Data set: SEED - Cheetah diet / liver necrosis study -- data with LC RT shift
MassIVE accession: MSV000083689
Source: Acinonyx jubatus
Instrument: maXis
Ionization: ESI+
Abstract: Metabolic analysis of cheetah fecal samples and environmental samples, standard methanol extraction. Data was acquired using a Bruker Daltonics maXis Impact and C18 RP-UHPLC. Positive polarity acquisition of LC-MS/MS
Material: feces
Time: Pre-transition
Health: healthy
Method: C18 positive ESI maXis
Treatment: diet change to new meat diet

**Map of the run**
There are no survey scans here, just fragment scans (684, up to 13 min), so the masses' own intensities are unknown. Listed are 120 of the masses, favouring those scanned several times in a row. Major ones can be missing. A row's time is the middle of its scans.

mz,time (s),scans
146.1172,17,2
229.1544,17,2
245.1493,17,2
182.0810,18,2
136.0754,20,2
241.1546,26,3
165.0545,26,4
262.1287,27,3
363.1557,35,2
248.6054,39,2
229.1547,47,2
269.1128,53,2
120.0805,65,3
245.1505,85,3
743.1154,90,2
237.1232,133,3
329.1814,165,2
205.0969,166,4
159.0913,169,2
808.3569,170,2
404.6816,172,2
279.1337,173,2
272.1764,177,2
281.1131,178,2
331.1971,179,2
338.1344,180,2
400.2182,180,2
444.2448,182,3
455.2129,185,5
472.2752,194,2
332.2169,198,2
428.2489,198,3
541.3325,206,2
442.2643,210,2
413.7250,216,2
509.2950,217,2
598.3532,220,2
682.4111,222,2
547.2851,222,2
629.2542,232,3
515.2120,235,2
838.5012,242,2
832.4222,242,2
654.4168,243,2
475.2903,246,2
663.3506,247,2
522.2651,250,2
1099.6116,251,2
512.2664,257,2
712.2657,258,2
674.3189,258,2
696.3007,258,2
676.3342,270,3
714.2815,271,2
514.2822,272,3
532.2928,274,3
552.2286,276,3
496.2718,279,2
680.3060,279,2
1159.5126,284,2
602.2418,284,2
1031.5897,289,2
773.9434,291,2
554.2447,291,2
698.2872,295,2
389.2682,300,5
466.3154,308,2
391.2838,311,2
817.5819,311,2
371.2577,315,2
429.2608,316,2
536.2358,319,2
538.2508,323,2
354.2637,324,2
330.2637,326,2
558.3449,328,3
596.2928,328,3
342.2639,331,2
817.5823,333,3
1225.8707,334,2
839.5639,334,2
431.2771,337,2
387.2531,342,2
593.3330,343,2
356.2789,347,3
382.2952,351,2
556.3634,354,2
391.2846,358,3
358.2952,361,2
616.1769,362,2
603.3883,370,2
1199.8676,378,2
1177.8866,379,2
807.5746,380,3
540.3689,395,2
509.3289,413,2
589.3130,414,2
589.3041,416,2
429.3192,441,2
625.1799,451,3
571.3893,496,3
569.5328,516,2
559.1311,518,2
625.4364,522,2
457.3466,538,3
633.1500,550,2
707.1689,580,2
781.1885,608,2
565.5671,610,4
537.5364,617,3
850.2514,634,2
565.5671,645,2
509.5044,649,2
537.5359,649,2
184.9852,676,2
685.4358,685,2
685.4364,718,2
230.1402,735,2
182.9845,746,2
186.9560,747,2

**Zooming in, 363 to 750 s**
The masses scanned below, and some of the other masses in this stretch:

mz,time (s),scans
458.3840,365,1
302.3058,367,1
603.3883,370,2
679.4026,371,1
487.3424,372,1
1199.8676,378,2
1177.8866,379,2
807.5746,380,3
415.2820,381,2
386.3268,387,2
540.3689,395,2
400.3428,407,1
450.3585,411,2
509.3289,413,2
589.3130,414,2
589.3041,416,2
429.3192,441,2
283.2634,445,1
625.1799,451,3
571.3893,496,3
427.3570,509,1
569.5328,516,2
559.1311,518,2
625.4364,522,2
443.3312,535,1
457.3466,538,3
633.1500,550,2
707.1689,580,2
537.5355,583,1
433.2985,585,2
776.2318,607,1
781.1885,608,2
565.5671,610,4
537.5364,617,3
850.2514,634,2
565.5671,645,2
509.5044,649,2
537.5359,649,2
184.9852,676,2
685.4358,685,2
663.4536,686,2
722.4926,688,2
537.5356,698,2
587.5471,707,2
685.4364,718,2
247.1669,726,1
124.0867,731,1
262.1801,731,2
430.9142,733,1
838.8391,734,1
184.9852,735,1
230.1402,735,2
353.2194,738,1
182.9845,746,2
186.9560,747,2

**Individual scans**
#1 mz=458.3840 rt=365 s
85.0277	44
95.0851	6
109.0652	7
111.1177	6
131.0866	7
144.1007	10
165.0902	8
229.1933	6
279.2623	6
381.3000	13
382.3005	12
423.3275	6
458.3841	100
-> CAR 19:0;O, C26H51NO5, [M+H]+; acylcarnitine by its class-specific fragments. The places of the oxygens and of any double bond are not determined.
Peak assignments: 85.0277 C4H5O2+; 95.0851 C7H11+; 109.0652 C7H9O+; 144.1007 C7H14NO2+; 165.0902 C10H13O2+; 381.3000 C23H41O4+; 458.3841 C26H52NO5+ precursor

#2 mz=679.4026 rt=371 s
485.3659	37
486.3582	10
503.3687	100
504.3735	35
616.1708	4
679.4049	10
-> C35H60NaO11+; most likely C35H60O11 as [M+Na]+. No structure assigned.
Peak assignments: 503.3687 C29H52NaO5+; 679.4049 C35H60NaO11+ precursor

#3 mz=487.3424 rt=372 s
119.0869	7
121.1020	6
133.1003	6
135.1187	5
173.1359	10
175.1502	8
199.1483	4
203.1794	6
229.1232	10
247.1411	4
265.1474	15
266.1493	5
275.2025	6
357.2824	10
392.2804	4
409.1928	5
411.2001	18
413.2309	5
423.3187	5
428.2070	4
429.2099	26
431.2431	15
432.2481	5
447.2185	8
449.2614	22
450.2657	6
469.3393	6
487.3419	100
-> Best ion formula, uncertain: C30H47O5+.

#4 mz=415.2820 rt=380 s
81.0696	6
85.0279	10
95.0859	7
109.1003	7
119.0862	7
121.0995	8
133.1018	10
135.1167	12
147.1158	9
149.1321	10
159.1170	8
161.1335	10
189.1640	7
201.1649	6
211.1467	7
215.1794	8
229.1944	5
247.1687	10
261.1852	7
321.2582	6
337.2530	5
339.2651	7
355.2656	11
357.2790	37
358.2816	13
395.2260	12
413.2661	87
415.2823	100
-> The ion is C24H40NaO4+.

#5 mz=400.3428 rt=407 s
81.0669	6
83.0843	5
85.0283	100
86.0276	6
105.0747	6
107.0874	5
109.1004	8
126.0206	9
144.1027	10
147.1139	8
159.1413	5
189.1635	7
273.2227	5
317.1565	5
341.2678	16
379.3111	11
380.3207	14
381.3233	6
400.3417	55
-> [M+H]+ of CAR 16:0, C23H45NO4 (rule-based lipid annotation). The spectrum gives chain length, not branching or attachment site.
Peak assignments: 85.0283 C4H5O2+; 109.1004 C8H13+; 189.1635 C14H21+; 341.2678 C20H37O4+; 400.3417 C23H46NO4+ precursor

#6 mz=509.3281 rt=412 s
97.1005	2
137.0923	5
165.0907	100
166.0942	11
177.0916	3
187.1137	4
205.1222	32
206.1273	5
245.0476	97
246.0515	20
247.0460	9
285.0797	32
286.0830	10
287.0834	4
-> C29H49O5S+; most likely C29H48O5S as [M+H]+. No structure assigned.
Peak assignments: 165.0907 C10H13O2+; 205.1222 C13H17O2+; 245.0476 C10H13O5S+; 285.0797 C13H17O5S+
Candidates for C29H48O5S [M+H]+, with the chance of each: 0.10 Cc1c(C)c2c(c(C)c1OS(=O)(=O)O)CCC(C)(C=CCC(C)CCCC(C)CCCC(C)C)O2 (in silico); 0.90 something else

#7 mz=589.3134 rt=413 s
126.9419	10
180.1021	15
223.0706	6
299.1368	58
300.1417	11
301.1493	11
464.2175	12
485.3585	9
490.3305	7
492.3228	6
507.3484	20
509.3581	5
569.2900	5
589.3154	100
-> Best ion formula, uncertain: C34H46NaO7+. Another ion of the same compound would help confirm this. Much of the strong signal is not assigned to this ion.

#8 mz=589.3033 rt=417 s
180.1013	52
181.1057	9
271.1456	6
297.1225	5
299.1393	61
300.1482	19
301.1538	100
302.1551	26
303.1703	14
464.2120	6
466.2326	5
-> C33H41N4O6+; most likely C33H40N4O6 as [M+H]+. No structure assigned. Class: Tetrapyrroles and derivatives.
Peak assignments: 180.1013 C10H14NO2+; 297.1225 C17H17N2O3+; 299.1393 C17H19N2O3+; 300.1482 C20H18N3+; 301.1538 C17H21N2O3+; 303.1703 C17H23N2O3+; 466.2326 C26H32N3O5+

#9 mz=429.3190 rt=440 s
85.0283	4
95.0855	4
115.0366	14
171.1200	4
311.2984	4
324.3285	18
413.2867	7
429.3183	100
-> Best ion formula, uncertain: C22H46NaO6+. A better scan would help confirm this.
Peak assignments: 85.0283 C4H5O2+; 95.0855 C7H11+; 115.0366 C3H8NaO3+; 413.2867 C21H42NaO6+; 429.3183 C22H46NaO6+ precursor

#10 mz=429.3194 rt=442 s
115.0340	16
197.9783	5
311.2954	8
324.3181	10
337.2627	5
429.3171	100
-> Best ion formula, uncertain: C22H46NaO6+. A better scan would help confirm this.

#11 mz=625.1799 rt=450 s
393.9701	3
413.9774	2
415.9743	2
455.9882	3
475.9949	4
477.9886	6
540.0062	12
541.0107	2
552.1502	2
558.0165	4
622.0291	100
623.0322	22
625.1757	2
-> The ion is C28H33O16+. Much of the strong signal is not assigned to this ion.

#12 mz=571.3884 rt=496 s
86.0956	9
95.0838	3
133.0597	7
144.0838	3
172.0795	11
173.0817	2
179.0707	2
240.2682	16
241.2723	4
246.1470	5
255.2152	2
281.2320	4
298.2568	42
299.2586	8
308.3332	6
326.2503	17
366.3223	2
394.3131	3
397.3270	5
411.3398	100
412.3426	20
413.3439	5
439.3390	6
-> Best ion formula, uncertain: C29H55N4O5S+. Class: Carboxylic acids and derivatives.
Peak assignments: 86.0956 C5H12N+; 133.0597 C4H9N2O3+; 172.0795 C8H14NOS+; 240.2682 C16H34N+; 281.2320 C15H29N4O+; 298.2568 C18H36NS+; 326.2503 C19H36NOS+; 411.3398 C24H47N2OS+

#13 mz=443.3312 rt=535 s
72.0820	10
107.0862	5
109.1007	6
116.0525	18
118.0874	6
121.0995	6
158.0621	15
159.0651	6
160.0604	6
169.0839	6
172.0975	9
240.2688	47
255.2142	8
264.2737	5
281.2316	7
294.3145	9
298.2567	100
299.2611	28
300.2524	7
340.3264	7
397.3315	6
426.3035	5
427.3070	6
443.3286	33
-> C24H47N2O3S+; most likely C24H46N2O3S as [M+H]+. No structure assigned. Class: Carboxylic acids and derivatives.
Peak assignments: 107.0862 C8H11+; 109.1007 C8H13+; 116.0525 C5H10NS+; 172.0975 C8H14NO3+; 240.2688 C16H34N+; 255.2142 C16H31S+; 294.3145 C20H40N+; 298.2567 C18H36NS+; 300.2524 C17H34NO3+; 426.3035 C24H44NO3S+; 443.3286 C24H47N2O3S+ precursor
Candidates for C24H46N2O3S [M+H]+, with the chance of each: 0.17 CCCCCCCCCCCCCCCC1NC(C(=O)NC(C(=O)O)C(C)C)CS1 (in silico); 0.06 CCCCCCCCC=CCCCCCCNC(CS)C(=O)NC(C(=O)O)C(C)C (in silico); 0.77 something else

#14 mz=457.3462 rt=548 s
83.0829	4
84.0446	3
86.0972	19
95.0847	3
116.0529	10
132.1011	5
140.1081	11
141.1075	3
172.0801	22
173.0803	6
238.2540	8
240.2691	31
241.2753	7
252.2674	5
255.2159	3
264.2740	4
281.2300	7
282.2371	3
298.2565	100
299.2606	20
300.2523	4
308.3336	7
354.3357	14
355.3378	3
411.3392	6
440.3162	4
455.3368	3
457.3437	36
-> C25H49N2O3S+; most likely C25H48N2O3S as [M+H]+. No structure assigned. Class: Carboxylic acids and derivatives.
Peak assignments: 86.0972 C5H12N+; 116.0529 C5H10NS+; 132.1011 C6H14NO2+; 240.2691 C16H34N+; 252.2674 C17H34N+; 281.2300 C18H33S+; 298.2565 C18H36NS+; 300.2523 C17H34NO3+; 354.3357 C22H44NO2+; 411.3392 C24H47N2OS+

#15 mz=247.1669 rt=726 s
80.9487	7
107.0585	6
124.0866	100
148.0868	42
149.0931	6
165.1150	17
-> Best ion formula, uncertain: C12H19N6+.
Peak assignments: 124.0866 C6H10N3+; 148.0868 C8H10N3+

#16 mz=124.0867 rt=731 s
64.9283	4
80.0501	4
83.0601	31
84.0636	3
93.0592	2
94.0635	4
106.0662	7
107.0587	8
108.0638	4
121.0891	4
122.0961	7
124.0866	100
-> The ion is C6H10N3+. A better scan would help confirm this.

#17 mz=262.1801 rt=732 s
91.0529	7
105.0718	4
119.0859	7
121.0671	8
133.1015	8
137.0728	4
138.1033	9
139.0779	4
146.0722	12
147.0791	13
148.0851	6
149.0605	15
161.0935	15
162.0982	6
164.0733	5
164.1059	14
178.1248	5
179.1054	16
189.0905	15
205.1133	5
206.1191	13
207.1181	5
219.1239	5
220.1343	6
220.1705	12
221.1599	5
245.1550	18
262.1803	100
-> The ion is C16H24NO2+. A better scan would help confirm this.

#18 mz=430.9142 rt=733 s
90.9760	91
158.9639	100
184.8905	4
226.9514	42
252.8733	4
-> Reads as salt cluster ion.

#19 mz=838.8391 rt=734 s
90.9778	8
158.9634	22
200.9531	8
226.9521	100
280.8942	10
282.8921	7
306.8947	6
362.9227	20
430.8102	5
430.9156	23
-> Reads as salt cluster ion. A better scan would help confirm this.

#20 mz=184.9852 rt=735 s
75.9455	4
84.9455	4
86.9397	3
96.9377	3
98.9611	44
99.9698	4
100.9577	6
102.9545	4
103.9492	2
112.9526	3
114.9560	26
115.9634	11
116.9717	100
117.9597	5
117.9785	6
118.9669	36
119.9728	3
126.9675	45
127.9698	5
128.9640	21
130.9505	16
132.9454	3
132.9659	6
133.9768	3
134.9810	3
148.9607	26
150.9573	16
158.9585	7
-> Reads as inorganic or metal-containing ion.

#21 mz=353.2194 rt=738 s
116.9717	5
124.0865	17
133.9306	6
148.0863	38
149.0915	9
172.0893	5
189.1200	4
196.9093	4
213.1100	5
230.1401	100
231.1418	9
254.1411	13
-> Probably not a sample metabolite as such: magnesium adduct ion, MgC13H35N3O4S+. A better scan would help confirm this.

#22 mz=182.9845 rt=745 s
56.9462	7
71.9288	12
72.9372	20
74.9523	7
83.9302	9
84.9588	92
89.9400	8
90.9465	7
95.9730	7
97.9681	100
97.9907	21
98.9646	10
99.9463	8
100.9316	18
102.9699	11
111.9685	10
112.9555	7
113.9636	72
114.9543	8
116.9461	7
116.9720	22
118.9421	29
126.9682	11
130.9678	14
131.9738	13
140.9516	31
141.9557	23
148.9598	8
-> Reads as inorganic or metal-containing ion.

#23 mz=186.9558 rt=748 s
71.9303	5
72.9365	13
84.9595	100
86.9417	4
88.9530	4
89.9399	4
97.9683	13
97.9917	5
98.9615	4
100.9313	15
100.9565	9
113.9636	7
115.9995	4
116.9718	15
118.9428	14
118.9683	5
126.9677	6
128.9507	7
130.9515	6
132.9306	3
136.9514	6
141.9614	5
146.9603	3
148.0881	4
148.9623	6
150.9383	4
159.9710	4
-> Reads as inorganic or metal-containing ion.

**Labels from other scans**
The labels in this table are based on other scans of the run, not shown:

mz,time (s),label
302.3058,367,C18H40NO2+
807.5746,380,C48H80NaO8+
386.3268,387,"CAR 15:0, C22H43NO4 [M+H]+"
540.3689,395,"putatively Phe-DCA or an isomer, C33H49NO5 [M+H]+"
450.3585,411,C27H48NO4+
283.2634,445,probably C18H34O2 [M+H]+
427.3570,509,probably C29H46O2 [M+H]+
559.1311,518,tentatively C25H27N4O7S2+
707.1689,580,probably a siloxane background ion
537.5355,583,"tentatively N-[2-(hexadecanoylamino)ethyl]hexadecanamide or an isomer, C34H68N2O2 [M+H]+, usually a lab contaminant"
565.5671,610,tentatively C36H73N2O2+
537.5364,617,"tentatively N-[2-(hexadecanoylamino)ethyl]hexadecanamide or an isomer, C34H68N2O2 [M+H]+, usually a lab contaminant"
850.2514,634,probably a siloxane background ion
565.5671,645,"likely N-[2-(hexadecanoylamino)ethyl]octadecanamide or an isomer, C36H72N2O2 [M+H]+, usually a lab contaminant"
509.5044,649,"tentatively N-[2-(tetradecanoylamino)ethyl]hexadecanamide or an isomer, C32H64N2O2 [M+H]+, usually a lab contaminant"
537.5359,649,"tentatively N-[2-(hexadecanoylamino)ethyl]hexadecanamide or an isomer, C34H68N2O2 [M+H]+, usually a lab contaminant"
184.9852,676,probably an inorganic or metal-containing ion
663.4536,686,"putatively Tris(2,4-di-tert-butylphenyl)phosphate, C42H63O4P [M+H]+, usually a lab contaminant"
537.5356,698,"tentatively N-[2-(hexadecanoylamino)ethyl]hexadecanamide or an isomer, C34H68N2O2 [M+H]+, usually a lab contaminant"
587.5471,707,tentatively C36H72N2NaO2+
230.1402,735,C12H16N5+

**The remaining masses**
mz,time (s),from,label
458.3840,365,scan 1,"CAR 19:0;O, C26H51NO5 [M+H]+"
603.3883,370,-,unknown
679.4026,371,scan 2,probably C35H60O11 [M+Na]+
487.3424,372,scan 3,tentatively C30H47O5+
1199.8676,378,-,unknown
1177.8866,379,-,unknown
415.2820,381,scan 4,probably C24H40NaO4+
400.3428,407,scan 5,"CAR 16:0, C23H45NO4 [M+H]+"
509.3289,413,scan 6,probably C29H48O5S [M+H]+
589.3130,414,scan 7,tentatively C34H46NaO7+ (the spectrum may be mixed)
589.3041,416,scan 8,probably C33H40N4O6 [M+H]+
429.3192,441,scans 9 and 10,tentatively C22H46NaO6+
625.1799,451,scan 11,probably C28H33O16+ (the spectrum may be mixed)
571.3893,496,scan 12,tentatively C29H55N4O5S+
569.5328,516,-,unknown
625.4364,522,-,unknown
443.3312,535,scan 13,probably C24H46N2O3S [M+H]+
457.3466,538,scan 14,probably C25H48N2O3S [M+H]+
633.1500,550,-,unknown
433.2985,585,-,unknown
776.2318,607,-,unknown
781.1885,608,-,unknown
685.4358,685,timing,"probably [M+Na]+ of the molecule that gives 663.4536 (putatively Tris(2,4-di-tert-butylphenyl)phosphate), usually a lab contaminant"
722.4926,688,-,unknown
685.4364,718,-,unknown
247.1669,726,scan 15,tentatively C12H19N6+
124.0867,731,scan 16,probably C6H10N3+
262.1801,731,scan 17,probably C16H24NO2+
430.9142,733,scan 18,probably a salt cluster ion
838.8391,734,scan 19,probably a salt cluster ion
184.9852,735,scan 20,probably an inorganic or metal-containing ion
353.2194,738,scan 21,probably a magnesium adduct ion
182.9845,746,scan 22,probably an inorganic or metal-containing ion
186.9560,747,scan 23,probably an inorganic or metal-containing ion

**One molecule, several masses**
- At 686 s, 2 masses probably come from one molecule, putatively Tris(2,4-di-tert-butylphenyl)phosphate (C42H63O4P), usually a lab contaminant: 663.4536 [M+H]+ and 685.4358 [M+Na]+.